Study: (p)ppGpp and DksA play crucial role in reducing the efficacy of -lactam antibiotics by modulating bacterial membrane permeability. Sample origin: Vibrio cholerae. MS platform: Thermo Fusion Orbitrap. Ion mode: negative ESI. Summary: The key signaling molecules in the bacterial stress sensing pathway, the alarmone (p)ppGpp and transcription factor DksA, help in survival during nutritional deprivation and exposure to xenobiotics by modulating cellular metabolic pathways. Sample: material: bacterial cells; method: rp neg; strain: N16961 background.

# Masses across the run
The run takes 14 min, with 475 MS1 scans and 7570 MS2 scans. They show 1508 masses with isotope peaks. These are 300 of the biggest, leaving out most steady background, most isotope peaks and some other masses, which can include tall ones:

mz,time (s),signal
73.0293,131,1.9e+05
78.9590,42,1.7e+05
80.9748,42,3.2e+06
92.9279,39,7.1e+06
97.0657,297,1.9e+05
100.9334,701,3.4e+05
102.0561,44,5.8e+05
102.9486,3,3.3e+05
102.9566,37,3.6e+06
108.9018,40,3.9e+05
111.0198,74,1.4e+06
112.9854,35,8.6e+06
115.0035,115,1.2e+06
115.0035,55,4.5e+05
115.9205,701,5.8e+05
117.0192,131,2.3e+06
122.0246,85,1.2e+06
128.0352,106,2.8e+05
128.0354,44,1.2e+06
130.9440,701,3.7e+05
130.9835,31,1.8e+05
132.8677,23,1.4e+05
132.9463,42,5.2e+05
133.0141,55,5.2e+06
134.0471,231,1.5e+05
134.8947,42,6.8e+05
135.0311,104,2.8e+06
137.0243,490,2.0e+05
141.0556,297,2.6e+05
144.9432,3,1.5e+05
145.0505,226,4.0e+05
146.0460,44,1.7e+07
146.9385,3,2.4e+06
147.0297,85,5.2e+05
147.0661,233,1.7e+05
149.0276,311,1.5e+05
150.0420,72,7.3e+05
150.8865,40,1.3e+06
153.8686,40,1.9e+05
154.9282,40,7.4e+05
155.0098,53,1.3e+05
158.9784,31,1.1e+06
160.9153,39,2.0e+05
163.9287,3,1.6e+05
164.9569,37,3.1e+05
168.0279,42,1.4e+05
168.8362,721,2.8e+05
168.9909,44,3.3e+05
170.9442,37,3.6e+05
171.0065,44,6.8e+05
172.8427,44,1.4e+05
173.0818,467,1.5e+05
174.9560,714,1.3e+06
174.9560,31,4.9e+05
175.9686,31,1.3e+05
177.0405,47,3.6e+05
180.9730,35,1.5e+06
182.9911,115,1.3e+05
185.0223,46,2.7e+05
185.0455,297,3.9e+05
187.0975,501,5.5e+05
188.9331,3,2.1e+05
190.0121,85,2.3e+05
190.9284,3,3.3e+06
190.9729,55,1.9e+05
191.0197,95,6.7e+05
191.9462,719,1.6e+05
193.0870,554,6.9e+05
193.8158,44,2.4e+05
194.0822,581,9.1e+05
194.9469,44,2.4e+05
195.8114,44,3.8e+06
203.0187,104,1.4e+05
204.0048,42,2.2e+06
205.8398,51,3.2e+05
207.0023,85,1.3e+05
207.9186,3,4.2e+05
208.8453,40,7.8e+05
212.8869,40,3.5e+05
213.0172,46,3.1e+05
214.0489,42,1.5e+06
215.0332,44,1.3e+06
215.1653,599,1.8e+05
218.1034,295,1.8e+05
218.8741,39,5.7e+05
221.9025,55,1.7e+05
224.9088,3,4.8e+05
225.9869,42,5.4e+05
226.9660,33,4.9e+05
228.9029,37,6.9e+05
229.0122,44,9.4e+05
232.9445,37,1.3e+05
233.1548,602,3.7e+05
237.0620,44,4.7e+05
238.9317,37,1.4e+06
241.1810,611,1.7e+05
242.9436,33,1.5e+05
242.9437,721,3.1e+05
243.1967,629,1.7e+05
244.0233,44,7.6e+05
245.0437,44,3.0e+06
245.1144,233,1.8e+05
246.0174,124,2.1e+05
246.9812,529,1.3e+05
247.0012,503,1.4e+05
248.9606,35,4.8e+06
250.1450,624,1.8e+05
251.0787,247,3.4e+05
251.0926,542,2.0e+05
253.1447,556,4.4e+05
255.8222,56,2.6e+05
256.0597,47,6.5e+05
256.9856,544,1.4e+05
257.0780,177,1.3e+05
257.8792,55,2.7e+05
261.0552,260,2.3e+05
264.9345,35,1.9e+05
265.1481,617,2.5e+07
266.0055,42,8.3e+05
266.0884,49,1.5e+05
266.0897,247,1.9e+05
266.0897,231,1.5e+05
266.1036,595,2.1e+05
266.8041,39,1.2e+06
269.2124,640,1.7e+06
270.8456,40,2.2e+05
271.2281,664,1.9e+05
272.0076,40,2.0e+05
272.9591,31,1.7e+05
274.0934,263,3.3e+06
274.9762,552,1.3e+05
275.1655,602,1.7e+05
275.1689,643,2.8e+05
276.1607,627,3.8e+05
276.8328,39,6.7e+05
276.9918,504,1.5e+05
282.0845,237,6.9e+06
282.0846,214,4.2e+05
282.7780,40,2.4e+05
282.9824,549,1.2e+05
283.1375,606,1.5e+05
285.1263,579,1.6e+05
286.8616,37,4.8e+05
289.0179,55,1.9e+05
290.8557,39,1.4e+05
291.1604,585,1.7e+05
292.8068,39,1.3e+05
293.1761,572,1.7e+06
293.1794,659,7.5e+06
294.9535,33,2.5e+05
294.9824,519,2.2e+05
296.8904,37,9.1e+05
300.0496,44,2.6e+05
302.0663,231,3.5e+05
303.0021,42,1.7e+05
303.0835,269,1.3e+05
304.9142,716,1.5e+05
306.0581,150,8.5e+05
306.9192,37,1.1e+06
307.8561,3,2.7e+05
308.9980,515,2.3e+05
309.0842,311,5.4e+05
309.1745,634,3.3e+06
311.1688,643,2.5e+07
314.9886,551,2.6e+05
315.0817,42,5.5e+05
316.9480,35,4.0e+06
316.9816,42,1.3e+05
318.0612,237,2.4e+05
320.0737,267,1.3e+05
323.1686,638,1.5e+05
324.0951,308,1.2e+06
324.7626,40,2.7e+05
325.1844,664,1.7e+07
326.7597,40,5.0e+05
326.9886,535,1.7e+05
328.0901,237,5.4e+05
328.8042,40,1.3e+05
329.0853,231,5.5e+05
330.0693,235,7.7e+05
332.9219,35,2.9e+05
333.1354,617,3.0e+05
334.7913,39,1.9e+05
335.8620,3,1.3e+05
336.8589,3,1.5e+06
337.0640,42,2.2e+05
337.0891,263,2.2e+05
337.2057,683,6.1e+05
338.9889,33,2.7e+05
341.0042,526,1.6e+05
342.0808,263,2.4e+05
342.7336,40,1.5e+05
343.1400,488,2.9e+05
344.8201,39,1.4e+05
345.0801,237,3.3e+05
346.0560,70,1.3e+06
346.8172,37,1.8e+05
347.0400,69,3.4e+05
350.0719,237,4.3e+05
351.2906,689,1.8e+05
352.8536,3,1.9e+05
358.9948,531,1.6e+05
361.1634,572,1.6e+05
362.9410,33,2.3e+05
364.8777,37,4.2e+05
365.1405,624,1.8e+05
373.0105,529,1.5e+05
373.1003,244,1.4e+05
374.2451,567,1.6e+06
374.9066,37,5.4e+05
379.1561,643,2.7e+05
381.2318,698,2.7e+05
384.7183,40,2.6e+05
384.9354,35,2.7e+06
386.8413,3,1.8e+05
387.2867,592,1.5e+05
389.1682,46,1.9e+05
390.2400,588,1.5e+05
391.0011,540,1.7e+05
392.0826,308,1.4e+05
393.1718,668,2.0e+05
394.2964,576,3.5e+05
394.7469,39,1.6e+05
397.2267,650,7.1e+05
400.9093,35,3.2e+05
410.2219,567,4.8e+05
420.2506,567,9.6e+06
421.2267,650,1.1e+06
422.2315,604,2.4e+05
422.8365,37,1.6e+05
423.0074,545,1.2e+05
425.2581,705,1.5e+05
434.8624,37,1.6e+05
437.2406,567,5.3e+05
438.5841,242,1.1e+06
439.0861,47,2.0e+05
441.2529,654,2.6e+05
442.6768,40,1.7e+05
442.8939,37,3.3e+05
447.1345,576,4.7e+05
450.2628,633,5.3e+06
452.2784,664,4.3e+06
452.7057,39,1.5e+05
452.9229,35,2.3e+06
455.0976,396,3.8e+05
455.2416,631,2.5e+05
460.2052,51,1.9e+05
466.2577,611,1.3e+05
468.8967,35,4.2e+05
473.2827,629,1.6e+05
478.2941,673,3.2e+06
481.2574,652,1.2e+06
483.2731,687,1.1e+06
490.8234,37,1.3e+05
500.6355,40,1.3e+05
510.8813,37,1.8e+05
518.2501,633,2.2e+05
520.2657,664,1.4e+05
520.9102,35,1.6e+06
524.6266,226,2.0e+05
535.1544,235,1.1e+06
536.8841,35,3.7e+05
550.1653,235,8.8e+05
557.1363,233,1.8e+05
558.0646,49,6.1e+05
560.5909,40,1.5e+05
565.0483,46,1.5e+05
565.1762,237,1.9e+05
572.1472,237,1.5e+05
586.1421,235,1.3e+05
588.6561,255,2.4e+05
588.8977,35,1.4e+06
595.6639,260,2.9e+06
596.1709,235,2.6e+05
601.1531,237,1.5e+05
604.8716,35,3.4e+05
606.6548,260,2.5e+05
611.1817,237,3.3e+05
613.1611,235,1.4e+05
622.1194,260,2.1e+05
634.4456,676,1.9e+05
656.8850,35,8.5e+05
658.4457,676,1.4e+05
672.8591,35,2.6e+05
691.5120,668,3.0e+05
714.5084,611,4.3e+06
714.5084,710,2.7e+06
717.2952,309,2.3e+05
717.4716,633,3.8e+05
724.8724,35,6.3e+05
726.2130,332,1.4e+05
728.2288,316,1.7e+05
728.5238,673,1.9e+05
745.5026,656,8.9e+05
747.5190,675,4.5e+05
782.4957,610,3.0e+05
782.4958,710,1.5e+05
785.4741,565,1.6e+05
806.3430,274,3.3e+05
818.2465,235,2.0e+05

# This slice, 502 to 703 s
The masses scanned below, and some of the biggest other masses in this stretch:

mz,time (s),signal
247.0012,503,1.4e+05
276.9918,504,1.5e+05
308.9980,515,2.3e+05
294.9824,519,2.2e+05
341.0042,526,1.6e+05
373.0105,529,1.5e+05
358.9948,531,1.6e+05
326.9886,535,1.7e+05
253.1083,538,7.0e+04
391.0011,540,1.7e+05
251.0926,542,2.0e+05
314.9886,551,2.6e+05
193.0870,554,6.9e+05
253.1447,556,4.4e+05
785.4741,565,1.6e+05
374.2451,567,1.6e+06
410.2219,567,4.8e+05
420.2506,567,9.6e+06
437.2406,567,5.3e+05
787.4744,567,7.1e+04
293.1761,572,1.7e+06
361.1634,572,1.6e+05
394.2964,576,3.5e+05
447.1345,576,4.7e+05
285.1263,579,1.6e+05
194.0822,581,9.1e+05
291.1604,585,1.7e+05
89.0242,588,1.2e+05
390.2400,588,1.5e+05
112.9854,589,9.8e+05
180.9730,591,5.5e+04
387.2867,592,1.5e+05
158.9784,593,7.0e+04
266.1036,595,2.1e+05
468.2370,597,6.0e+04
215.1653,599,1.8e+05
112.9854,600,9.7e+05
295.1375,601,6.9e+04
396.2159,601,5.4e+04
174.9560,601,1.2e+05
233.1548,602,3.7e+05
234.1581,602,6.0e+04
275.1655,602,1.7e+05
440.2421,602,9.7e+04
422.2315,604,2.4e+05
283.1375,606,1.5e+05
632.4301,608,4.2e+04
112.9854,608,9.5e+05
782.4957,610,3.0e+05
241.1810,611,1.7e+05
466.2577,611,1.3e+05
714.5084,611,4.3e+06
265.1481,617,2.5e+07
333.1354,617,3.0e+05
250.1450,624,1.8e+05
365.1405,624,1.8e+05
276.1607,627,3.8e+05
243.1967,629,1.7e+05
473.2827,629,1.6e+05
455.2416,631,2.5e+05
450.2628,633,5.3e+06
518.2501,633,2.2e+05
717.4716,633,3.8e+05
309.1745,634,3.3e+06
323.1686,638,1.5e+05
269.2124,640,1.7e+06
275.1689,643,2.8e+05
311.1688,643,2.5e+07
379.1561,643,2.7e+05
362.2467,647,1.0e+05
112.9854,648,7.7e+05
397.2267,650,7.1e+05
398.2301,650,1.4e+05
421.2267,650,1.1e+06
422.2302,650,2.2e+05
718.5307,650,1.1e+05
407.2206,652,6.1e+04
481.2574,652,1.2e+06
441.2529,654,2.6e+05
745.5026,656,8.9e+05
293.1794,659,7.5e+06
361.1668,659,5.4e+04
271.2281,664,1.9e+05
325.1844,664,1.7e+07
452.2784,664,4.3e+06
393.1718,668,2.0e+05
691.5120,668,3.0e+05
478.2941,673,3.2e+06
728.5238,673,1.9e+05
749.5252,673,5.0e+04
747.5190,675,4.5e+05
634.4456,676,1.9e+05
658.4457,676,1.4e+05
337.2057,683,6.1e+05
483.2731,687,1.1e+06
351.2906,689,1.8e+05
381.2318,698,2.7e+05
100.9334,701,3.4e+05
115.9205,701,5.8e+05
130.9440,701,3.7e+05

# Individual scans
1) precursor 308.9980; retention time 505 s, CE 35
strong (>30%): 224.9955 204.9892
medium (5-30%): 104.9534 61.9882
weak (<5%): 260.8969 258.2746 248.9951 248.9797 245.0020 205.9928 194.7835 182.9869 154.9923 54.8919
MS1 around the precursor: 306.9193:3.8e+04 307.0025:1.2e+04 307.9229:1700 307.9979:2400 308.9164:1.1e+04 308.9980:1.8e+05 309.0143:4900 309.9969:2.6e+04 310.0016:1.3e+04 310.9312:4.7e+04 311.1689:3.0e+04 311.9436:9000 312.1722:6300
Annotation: Ion C7H5F7NaO4-, likely [M-H+HCOONa]- of C6H5F7O2; structure open. This ion alone may not settle the call.
Assigned peaks:
224.9955 C6H3F5NaO2-

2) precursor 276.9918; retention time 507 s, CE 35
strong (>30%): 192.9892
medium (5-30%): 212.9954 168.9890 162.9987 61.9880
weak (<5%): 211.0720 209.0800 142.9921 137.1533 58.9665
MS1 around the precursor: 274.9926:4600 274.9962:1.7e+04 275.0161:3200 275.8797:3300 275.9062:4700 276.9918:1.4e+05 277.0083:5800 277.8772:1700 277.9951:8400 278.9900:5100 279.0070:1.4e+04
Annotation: Composition C6H4F6NaO4-; not identified further. This ion alone may not settle the call.
Assigned peaks:
168.9890 C3H2F4NaO2-
192.9892 C5H2F4NaO2-
212.9954 C5H3F5NaO2-

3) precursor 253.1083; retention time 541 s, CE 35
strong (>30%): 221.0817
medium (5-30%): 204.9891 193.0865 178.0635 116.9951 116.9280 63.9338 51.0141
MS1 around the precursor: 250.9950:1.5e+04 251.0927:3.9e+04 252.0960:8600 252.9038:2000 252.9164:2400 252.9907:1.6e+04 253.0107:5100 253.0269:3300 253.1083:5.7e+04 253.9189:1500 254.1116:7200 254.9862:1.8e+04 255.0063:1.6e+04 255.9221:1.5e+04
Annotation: Composition C13H17O5-; not identified further.
Assigned peaks:
193.0865 C11H13O3-
221.0817 C12H13O4-

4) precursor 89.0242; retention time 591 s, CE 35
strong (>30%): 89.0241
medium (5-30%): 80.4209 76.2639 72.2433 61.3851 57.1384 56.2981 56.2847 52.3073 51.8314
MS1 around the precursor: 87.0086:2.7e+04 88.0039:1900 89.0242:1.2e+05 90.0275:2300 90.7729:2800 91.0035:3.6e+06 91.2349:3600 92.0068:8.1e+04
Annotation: Ion formula probably C3H5O3-. Possibly formed in the source. Some main peaks are unassigned, so the spectrum may be mixed.

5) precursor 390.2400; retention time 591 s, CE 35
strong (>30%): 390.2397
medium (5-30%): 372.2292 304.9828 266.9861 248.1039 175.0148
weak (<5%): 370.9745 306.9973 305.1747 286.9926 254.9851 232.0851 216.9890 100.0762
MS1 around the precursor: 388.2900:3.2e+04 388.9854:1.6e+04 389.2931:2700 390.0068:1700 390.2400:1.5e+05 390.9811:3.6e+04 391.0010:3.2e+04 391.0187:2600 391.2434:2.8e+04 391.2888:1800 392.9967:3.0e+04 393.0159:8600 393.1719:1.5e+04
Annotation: Ion formula probably C21H32N3O4-.

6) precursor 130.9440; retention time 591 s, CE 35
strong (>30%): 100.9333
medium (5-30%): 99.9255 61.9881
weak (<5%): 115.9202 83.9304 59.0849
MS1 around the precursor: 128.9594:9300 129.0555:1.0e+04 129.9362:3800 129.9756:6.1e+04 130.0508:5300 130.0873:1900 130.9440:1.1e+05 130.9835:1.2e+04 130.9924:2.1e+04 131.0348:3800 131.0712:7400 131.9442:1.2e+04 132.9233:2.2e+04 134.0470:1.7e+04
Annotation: Likely inorganic or metal-containing ion.

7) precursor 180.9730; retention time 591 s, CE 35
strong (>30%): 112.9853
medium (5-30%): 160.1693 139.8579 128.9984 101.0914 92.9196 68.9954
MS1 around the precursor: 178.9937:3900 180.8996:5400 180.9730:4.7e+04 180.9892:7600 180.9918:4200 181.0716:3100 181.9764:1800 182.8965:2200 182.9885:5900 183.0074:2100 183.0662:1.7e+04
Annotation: [M-H+HCOONa]- of C2HF3O2, probably Trifluoroacetic acid, O=C(O)C(F)(F)F. This ion alone may not settle the call.
Assigned peaks:
68.9954 CF3-
112.9853 C2F3O2-

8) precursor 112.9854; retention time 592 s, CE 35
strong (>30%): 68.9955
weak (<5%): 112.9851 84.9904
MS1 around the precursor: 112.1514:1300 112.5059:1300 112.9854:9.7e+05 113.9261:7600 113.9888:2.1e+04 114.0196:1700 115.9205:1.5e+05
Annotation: [M-H]- of C2HF3O2, probably Trifluoroacetic acid, O=C(O)C(F)(F)F. Class: Carboxylic acids and derivatives.
Assigned peaks:
68.9955 CF3-
112.9851 precursor
Chance of each structure for C2HF3O2 [M-H]-:
Trifluoroacetic acid, O=C(O)C(F)(F)F: 0.81
not listed: 0.19

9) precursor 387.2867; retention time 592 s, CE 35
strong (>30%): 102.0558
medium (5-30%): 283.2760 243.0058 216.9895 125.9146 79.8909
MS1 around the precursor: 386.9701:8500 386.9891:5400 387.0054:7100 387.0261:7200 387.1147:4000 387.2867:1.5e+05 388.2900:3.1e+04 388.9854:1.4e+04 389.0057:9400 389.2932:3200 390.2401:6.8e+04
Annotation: [M+HCOO]- of C19H38N2O3; a weak lead is Lauramidopropyl betaine, CCCCCCCCCCCC(=O)NCCC[N+](C)(C)CC(=O)[O-] or something close to it.
Assigned peaks:
102.0558 C4H8NO2-
283.2760 C17H35N2O-

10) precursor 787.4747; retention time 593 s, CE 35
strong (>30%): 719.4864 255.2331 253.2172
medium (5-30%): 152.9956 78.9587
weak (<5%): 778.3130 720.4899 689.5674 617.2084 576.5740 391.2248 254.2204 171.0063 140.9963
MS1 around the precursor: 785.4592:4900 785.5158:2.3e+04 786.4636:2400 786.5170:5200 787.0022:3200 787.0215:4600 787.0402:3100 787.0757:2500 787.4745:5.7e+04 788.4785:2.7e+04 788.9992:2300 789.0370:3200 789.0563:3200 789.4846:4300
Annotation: Ion formula probably C39H73NaO12P-.
Assigned peaks:
78.9587 O3P-
253.2172 C16H29O2-
255.2331 C16H31O2-
719.4864 C38H72O10P-

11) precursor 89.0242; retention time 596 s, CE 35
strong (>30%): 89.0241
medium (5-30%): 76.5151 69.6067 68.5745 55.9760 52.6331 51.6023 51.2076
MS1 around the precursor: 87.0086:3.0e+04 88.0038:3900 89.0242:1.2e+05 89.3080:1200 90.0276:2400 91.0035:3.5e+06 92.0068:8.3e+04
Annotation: Ion formula probably C3H5O3-. Possibly formed in the source. Some main peaks are unassigned, so the spectrum may be mixed.

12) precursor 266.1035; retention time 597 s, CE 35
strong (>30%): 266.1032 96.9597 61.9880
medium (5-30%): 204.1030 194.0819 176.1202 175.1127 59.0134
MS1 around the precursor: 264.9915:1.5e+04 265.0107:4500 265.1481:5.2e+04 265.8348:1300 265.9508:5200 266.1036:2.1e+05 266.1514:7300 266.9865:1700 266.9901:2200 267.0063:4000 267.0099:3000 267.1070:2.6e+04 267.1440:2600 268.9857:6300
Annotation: Ion formula probably C13H16NO5-.
Assigned peaks:
59.0134 C2H3O2-
175.1127 C12H15O-
176.1202 C12H16O-•
194.0819 C10H12NO3-
204.1030 C12H14NO2-
266.1032 precursor

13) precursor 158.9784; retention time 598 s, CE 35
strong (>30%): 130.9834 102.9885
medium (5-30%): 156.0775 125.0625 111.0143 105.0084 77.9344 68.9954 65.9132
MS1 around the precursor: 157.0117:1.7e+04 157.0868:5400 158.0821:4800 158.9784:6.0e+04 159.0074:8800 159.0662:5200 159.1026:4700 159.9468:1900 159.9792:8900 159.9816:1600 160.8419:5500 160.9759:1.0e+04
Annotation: Likely magnesium adduct ion: MgC3H3O6-. This scan alone may not settle the call.

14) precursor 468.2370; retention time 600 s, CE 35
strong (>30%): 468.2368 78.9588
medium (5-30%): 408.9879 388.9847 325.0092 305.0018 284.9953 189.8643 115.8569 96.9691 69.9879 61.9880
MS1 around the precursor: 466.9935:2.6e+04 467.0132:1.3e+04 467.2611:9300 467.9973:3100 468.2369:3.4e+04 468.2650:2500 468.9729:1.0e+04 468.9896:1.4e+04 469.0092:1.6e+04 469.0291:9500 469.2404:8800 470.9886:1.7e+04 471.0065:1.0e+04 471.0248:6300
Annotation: Ion formula probably C20H39NO9P-. This ion alone may not settle the call.
Assigned peaks:
78.9588 O3P-
96.9691 H2O4P-
468.2368 precursor

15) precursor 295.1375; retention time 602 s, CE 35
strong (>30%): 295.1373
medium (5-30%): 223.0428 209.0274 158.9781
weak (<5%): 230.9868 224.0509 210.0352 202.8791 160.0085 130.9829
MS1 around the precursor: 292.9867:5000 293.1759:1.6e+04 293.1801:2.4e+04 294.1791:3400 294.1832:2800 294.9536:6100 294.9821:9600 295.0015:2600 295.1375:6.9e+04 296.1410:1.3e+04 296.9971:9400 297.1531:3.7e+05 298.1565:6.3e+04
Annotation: Ion C16H23O3S-, likely [M-H]- of C16H24O3S; structure open.
Assigned peaks:
209.0274 C10H9O3S-
210.0352 C10H10O3S-•
223.0428 C11H11O3S-
224.0509 C11H12O3S-•
295.1373 precursor
Chance of each structure for C16H24O3S [M-H]-:
CCCCCC1CCC(C)c2ccc(S(=O)(=O)O)cc21: 0.17
C10-DATS, CCCCC1CCC(CC)c2ccc(S(=O)(=O)O)cc21: 0.07
8-hexyl-5,6,7,8-tetrahydronaphthalene-2-sulfonic acid, CCCCCCC1CCCc2ccc(S(=O)(=O)O)cc21: 0.03
not listed: 0.73

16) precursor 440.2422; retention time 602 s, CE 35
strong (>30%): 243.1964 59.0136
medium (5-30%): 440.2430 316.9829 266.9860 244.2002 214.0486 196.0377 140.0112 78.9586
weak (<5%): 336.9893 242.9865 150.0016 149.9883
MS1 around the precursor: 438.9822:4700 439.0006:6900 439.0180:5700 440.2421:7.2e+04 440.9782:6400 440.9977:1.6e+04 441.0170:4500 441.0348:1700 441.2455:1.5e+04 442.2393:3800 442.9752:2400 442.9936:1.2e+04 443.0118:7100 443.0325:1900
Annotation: Ion formula probably C19H39NO8P-.
Assigned peaks:
59.0136 C2H3O2-
78.9586 O3P-
140.0112 C2H7NO4P-
196.0377 C5H11NO5P-
214.0486 C5H13NO6P-
243.1964 C14H27O3-
440.2430 precursor

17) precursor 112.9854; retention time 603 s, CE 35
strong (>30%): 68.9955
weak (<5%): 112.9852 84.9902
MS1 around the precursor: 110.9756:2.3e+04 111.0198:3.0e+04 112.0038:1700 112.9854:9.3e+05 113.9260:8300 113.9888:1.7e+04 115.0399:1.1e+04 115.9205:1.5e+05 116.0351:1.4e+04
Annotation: [M-H]- of C2HF3O2, probably Trifluoroacetic acid, O=C(O)C(F)(F)F. Class: Carboxylic acids and derivatives.
Assigned peaks:
68.9955 CF3-
112.9852 precursor
Chance of each structure for C2HF3O2 [M-H]-:
Trifluoroacetic acid, O=C(O)C(F)(F)F: 0.81
not listed: 0.19

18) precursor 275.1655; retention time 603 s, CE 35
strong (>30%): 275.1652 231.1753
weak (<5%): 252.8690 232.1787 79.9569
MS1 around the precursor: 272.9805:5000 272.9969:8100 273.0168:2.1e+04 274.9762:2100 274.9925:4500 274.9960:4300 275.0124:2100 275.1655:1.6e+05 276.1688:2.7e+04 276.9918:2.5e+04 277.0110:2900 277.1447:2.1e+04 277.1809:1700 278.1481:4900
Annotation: Ion C17H23O3-, likely [M-H]- of C17H24O3; structure open.
Assigned peaks:
231.1753 C16H23O-
275.1652 precursor
Chance of each structure for C17H24O3 [M-H]-:
3,5-Di-tert-butyl-4-hydroxycinnamic acid, (E)-, CC(C)(C)c1cc(C=CC(=O)O)cc(C(C)(C)C)c1O: 0.13
not listed: 0.87

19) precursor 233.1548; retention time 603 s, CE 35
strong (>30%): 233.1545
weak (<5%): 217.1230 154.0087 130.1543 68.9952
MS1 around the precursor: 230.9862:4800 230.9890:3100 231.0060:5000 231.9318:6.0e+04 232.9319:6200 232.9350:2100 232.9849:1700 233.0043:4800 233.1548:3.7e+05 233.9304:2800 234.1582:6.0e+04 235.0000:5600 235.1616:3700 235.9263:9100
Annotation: Composition C15H21O2-; not identified further.

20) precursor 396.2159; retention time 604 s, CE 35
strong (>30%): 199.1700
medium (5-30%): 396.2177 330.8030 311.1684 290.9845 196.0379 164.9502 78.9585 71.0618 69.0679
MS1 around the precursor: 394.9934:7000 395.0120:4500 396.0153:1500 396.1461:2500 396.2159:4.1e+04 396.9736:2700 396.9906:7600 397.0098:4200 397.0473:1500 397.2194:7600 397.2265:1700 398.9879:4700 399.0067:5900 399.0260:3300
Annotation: Fragments are those of a lysophosphatidylethanolamine. Mass fits LPE 12:0, C17H36NO7P, as [M-H]-.
Assigned peaks:
78.9585 O3P-
196.0379 C5H11NO5P-
199.1700 C12H23O2-
396.2177 precursor

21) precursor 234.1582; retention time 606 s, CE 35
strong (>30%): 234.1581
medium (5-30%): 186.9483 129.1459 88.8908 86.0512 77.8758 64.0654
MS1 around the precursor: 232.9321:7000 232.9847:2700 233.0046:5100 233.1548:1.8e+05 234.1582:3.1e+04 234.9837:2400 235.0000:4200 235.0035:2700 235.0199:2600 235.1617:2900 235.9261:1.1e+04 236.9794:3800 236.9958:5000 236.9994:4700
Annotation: Ion formula probably C15H21O2-. What was isolated is the M+1 isotope of that ion.

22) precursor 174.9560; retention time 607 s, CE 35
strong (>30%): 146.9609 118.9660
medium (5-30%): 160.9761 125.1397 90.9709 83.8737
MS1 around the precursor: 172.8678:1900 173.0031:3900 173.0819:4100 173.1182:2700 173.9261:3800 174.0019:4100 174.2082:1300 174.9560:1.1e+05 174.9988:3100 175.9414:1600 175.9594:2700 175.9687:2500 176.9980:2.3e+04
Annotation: Likely calcium adduct ion: CaC3H3O6-.

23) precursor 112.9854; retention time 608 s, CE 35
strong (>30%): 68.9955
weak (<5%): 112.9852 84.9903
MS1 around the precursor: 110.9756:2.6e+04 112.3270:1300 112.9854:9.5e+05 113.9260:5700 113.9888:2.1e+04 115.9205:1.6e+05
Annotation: [M-H]- of C2HF3O2, probably Trifluoroacetic acid, O=C(O)C(F)(F)F. Class: Carboxylic acids and derivatives.
Assigned peaks:
68.9955 CF3-
112.9852 precursor
Chance of each structure for C2HF3O2 [M-H]-:
Trifluoroacetic acid, O=C(O)C(F)(F)F: 0.81
not listed: 0.19

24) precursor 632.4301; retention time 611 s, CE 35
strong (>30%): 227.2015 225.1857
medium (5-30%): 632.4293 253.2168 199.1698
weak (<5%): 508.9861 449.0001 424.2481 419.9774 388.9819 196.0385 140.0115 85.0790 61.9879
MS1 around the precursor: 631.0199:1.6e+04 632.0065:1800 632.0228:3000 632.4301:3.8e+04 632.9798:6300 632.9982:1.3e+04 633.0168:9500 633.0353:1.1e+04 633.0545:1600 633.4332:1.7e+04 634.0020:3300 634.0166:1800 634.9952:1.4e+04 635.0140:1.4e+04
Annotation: Ion C33H63NO8P-, likely [M-H]- of C33H64NO8P; structure open. Class: Glycerophospholipids.
Assigned peaks:
140.0115 C2H7NO4P-
199.1698 C12H23O2-
225.1857 C14H25O2-
227.2015 C14H27O2-
253.2168 C16H29O2-
632.4293 precursor

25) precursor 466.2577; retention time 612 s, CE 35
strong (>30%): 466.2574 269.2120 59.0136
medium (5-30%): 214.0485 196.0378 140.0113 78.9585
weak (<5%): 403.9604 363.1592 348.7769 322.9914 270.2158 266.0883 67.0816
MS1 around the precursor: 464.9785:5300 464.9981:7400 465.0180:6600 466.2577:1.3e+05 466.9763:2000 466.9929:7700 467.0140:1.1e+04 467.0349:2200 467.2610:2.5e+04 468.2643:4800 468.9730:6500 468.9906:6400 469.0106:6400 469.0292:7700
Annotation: Composition C21H41NO8P-; not identified further. Class: Glycerophospholipids.
Assigned peaks:
59.0136 C2H3O2-
78.9585 O3P-
140.0113 C2H7NO4P-
196.0378 C5H11NO5P-
214.0485 C5H13NO6P-
269.2120 C16H29O3-
466.2574 precursor

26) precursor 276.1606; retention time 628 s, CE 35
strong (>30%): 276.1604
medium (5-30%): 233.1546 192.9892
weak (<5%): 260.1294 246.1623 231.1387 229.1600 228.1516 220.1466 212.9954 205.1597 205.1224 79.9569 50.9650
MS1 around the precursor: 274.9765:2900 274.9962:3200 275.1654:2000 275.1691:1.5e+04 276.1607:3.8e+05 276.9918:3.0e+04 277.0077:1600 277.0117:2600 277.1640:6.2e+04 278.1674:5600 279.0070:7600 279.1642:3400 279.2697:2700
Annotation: Composition C16H22NO3-; not identified further. Class: Benzene and substituted derivatives.
Assigned peaks:
205.1224 C13H17O2-
205.1597 C14H21O-
220.1466 C14H20O2-•
231.1387 C15H19O2-
233.1546 C15H21O2-
260.1294 C15H18NO3-
276.1604 precursor

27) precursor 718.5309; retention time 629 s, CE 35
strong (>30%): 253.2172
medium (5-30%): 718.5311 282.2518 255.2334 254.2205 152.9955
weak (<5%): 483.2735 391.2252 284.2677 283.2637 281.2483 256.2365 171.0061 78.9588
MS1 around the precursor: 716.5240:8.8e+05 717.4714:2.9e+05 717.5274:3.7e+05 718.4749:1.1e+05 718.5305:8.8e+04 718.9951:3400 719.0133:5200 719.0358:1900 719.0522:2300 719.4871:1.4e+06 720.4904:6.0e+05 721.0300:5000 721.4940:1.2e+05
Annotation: Likely the lipid PE 34:1 (C39H76NO8P, [M-H]-). What was isolated is the M+2 isotope of that ion. The spectrum may be mixed.

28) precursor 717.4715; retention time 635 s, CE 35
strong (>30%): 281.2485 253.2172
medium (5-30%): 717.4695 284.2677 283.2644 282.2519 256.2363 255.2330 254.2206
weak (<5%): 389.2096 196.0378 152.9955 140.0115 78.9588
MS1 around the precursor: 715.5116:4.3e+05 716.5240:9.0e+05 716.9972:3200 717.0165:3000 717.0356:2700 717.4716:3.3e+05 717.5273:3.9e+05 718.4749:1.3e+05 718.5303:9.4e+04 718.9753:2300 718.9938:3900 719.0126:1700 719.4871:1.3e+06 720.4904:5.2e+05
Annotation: Ion C38H70O10P-, likely [M-H]- of C38H71O10P; structure open. Class: Glycerophospholipids.
Assigned peaks:
78.9588 O3P-
152.9955 C3H6O5P-
253.2172 C16H29O2-
255.2330 C16H31O2-
281.2485 C18H33O2-
283.2644 C18H35O2-
717.4695 precursor

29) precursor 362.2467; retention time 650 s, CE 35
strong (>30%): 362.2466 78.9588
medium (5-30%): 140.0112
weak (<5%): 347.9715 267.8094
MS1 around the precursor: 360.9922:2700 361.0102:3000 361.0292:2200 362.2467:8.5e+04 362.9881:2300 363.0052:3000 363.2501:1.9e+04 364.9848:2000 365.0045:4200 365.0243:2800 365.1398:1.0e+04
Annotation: Ion formula probably C18H37NO4P-.
Assigned peaks:
78.9588 O3P-
140.0112 C2H7NO4P-
362.2466 precursor
Chance of each structure for C18H38NO4P [M-H]-:
2-dihexoxyphosphoryl-N,N-diethylacetamide, CCCCCCOP(=O)(CC(=O)N(CC)CC)OCCCCCC: 0.12
[(Z)-1-aminooctadec-9-enyl] dihydrogen phosphate, CCCCCCCCC=CCCCCCCCC(N)OP(=O)(O)O: 0.04
not listed: 0.84

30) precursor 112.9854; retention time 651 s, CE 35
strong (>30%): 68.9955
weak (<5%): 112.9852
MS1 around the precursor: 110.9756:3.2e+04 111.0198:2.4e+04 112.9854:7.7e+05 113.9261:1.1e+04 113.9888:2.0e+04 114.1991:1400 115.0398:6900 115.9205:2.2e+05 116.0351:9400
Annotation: [M-H]- of C2HF3O2, probably Trifluoroacetic acid, O=C(O)C(F)(F)F. Class: Carboxylic acids and derivatives. This scan alone may not settle the call.
Assigned peaks:
68.9955 CF3-
112.9852 precursor
Chance of each structure for C2HF3O2 [M-H]-:
Trifluoroacetic acid, O=C(O)C(F)(F)F: 0.77
not listed: 0.23

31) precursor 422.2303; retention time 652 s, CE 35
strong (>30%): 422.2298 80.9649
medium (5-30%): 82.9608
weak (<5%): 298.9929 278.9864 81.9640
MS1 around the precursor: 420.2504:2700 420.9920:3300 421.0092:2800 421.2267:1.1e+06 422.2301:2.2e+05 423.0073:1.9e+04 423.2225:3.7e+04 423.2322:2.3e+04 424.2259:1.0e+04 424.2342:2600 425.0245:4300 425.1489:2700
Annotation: Likely Docusate, CCCCC(CC)COC(=O)CC(C(=O)OCC(CC)CCCC)S(=O)(=O)O or a close isomer (C20H38O7S, [M-H]-). Class: Fatty Acyls. What was isolated is the M+1 isotope of that ion.

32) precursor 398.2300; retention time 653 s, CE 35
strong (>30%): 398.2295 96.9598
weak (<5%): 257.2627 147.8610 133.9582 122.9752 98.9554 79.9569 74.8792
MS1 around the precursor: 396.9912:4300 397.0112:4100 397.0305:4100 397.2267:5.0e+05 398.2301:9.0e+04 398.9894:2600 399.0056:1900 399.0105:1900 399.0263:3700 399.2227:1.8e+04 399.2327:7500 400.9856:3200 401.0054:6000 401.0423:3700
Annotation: Composition C18H37O7S-; not identified further. Class: Organic sulfuric acids and derivatives. What was isolated is the M+1 isotope of that ion.

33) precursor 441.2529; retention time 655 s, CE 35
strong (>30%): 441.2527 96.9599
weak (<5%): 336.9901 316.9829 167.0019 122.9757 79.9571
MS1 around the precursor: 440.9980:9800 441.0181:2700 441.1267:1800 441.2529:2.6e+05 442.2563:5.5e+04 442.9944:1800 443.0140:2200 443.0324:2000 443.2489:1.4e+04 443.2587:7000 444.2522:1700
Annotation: [M-H]- of C20H42O8S; a weak lead is CCCCCCCCCCCCOCCOCCOCCOCCOS(=O)(=O)O or something close to it. Class: Organic sulfuric acids and derivatives.
Assigned peaks:
96.9599 HO4S-
122.9757 C2H3O4S-
441.2527 precursor

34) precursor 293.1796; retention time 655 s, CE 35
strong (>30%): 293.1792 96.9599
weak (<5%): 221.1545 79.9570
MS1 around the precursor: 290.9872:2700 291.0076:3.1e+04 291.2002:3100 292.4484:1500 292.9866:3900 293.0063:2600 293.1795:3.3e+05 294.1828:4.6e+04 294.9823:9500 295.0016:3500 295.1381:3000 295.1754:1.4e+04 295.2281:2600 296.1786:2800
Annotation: Ion C14H29O4S-, likely [M-H]- of C14H30O4S; structure open. Class: Organic sulfuric acids and derivatives.
Assigned peaks:
96.9599 HO4S-
293.1792 precursor

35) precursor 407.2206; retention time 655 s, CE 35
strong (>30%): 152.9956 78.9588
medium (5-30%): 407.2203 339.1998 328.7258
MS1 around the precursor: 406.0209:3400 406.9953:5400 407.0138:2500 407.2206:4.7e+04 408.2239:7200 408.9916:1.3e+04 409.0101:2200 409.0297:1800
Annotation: A weak lead: LPA 16:1, C19H37O7P, [M-H]-.
Assigned peaks:
78.9588 O3P-
152.9956 C3H6O5P-
407.2203 precursor

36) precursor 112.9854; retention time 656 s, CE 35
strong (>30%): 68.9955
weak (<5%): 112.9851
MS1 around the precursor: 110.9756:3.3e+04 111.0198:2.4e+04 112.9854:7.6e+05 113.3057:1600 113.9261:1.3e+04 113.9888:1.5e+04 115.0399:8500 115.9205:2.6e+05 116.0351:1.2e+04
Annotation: [M-H]- of C2HF3O2, probably Trifluoroacetic acid, O=C(O)C(F)(F)F. Class: Carboxylic acids and derivatives. This scan alone may not settle the call.
Assigned peaks:
68.9955 CF3-
112.9851 precursor
Chance of each structure for C2HF3O2 [M-H]-:
Trifluoroacetic acid, O=C(O)C(F)(F)F: 0.77
not listed: 0.23

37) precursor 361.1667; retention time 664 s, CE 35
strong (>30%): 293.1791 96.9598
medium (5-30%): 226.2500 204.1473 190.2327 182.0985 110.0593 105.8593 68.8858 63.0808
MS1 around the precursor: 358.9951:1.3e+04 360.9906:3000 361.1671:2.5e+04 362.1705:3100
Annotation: Elutes with scan 34, and the two masses fit one molecule, C14H30O4S, as [M-H]- there and [M-H+HCOONa]- here. That would make the ion C15H30NaO6S-.
Assigned peaks:
96.9598 HO4S-
293.1791 C14H29O4S-

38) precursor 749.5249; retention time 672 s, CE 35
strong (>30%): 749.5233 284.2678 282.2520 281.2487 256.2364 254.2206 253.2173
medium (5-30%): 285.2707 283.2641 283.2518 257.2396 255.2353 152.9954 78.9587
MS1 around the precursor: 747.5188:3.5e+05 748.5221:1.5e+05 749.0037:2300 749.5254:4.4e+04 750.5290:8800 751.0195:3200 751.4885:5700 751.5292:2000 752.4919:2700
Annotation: Ion formula probably C40H76O10P-. What was isolated is the M+2 isotope of that ion.

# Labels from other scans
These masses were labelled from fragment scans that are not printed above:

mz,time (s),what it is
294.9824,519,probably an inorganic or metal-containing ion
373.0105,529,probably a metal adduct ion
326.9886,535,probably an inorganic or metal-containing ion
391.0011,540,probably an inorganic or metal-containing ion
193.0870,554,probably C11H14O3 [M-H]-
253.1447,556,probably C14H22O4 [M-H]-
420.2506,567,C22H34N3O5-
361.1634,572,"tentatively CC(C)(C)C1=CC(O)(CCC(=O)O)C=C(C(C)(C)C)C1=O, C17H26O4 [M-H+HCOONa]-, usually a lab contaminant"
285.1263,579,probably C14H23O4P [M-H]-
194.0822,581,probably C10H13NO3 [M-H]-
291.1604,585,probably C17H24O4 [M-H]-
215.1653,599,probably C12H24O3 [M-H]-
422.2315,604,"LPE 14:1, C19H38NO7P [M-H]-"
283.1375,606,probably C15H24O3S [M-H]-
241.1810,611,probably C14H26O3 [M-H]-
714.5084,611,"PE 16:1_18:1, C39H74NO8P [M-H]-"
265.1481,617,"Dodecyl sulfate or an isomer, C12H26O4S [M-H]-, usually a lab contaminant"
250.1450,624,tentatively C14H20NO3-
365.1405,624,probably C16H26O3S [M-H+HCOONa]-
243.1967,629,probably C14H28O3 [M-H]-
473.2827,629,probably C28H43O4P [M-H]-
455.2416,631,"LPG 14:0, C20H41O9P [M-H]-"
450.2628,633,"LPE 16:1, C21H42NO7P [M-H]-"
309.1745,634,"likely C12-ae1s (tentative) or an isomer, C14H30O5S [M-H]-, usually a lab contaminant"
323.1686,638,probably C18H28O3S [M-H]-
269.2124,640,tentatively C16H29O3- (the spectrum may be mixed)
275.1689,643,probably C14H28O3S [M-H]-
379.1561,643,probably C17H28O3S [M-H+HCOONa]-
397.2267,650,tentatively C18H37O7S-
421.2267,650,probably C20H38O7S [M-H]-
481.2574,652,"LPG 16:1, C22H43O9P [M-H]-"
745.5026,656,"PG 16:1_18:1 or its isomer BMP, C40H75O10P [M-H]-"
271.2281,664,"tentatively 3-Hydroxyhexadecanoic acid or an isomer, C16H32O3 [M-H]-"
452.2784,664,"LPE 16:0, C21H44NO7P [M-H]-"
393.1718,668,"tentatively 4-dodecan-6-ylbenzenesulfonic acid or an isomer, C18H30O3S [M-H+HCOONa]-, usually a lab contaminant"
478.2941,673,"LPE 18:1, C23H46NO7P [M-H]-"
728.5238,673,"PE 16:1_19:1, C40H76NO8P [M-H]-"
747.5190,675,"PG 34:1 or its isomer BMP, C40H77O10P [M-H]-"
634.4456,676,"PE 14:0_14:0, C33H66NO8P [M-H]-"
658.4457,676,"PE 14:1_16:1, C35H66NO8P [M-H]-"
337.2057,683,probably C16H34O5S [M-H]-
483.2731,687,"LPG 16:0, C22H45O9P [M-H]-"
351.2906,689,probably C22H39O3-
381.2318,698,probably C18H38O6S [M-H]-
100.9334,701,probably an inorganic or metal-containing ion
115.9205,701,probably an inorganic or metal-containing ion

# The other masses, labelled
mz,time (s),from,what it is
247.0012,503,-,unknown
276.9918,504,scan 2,probably C6H4F6NaO4-
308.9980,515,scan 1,probably C6H5F7O2 [M-H+HCOONa]-
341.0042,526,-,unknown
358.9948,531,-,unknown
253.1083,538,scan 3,C13H17O5-
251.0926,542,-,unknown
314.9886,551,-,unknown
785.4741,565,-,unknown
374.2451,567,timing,probably [M-H]- of the molecule that gives 420.2506 (C21H33N3O3)
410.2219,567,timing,probably [M+Cl]- of the molecule that gives 420.2506 (C21H33N3O3)
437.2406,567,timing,probably [M+NO3]- of the molecule that gives 420.2506 (C21H33N3O3)
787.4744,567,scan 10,tentatively C39H73NaO12P-
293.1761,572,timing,"probably [M-H]- of the molecule that gives 361.1634 (tentatively CC(C)(C)C1=CC(O)(CCC(=O)O)C=C(C(C)(C)C)C1=O), usually a lab contaminant"
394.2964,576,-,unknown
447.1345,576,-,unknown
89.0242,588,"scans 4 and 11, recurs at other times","tentatively C3H5O3- (the spectrum may be mixed) (perhaps background, or a peak's tail)"
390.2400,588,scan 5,tentatively C21H32N3O4-
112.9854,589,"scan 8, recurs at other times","likely Trifluoroacetic acid, C2HF3O2 [M-H]-, usually a lab contaminant (perhaps background, or a peak's tail)"
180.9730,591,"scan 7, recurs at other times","likely Trifluoroacetic acid, C2HF3O2 [M-H+HCOONa]-, usually a lab contaminant (perhaps background, or a peak's tail)"
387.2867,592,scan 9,"tentatively Lauramidopropyl betaine or an isomer, C19H38N2O3 [M+HCOO]-, usually a lab contaminant"
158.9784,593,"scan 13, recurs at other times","probably a magnesium adduct ion (perhaps background, or a peak's tail)"
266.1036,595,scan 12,tentatively C13H16NO5-
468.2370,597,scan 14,tentatively C20H39NO9P-
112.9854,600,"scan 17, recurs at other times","likely Trifluoroacetic acid, C2HF3O2 [M-H]-, usually a lab contaminant (perhaps background, or a peak's tail)"
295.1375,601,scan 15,probably C16H24O3S [M-H]-
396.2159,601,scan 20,"LPE 12:0, C17H36NO7P [M-H]-"
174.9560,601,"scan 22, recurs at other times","probably a calcium adduct ion (perhaps background, or a peak's tail)"
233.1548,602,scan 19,probably C15H21O2-
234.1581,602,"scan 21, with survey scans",probably an isotope peak of 233.1548
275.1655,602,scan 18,probably C17H24O3 [M-H]-
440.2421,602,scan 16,tentatively C19H39NO8P-
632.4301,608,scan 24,probably C33H64NO8P [M-H]-
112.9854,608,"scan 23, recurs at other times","likely Trifluoroacetic acid, C2HF3O2 [M-H]-, usually a lab contaminant (perhaps background, or a peak's tail)"
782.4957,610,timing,probably [M-H+HCOONa]- of the molecule that gives 714.5084 (PE 16:1_18:1)
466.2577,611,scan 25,C21H41NO8P-
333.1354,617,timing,"probably [M-H+HCOONa]- of the molecule that gives 265.1481 (Dodecyl sulfate or an isomer), usually a lab contaminant"
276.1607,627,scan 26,C16H22NO3-
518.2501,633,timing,probably [M-H+HCOONa]- of the molecule that gives 450.2628 (LPE 16:1)
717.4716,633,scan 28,probably C38H71O10P [M-H]-
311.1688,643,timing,probably [M-H]- of the molecule that gives 379.1561 (C17H28O3S)
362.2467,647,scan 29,tentatively C18H37NO4P-
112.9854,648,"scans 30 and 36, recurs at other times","likely Trifluoroacetic acid, C2HF3O2 [M-H]-, usually a lab contaminant (perhaps background, or a peak's tail)"
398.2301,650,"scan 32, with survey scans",probably an isotope peak of 397.2267
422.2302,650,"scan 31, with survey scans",probably an isotope peak of 421.2267
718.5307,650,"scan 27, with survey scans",probably an isotope peak of 716.5240
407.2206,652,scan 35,"tentatively LPA 16:1, C19H37O7P [M-H]-"
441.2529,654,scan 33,"tentatively CCCCCCCCCCCCOCCOCCOCCOCCOS(=O)(=O)O or an isomer, C20H42O8S [M-H]-, usually a lab contaminant"
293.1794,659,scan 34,probably C14H30O4S [M-H]-
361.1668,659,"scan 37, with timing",probably [M-H+HCOONa]- of the molecule that gives 293.1794 (C14H30O4S)
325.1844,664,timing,"probably [M-H]- of the molecule that gives 393.1718 (tentatively 4-dodecan-6-ylbenzenesulfonic acid or an isomer), usually a lab contaminant"
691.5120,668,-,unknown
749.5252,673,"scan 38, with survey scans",probably an isotope peak of 747.5190
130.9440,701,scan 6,probably an inorganic or metal-containing ion

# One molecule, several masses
- At 567 s, 4 masses probably come from one molecule, C21H33N3O3: 420.2506 [M+HCOO]-, 374.2451 [M-H]-, 410.2219 [M+Cl]- and 437.2406 [M+NO3]-.
- At 572 s, 2 masses probably come from one molecule, tentatively CC(C)(C)C1=CC(O)(CCC(=O)O)C=C(C(C)(C)C)C1=O (C17H26O4), usually a lab contaminant: 361.1634 [M-H+HCOONa]- and 293.1761 [M-H]-.
- At 611 s, 2 masses probably come from one molecule, PE 16:1_18:1 (C39H74NO8P): 714.5084 [M-H]- and 782.4957 [M-H+HCOONa]-.
- At 617 s, 2 masses probably come from one molecule, Dodecyl sulfate or an isomer (C12H26O4S), usually a lab contaminant: 265.1481 [M-H]- and 333.1354 [M-H+HCOONa]-.
- At 633 s, 2 masses probably come from one molecule, LPE 16:1 (C21H42NO7P): 450.2628 [M-H]- and 518.2501 [M-H+HCOONa]-.
- At 643 s, 2 masses probably come from one molecule, C17H28O3S: 379.1561 [M-H+HCOONa]- and 311.1688 [M-H]-.
- At 659 s, 2 masses probably come from one molecule, C14H30O4S: 293.1794 [M-H]- and 361.1668 [M-H+HCOONa]-.
- At 668 s, 2 masses probably come from one molecule, tentatively 4-dodecan-6-ylbenzenesulfonic acid or an isomer (C18H30O3S), usually a lab contaminant: 393.1718 [M-H+HCOONa]- and 325.1844 [M-H]-.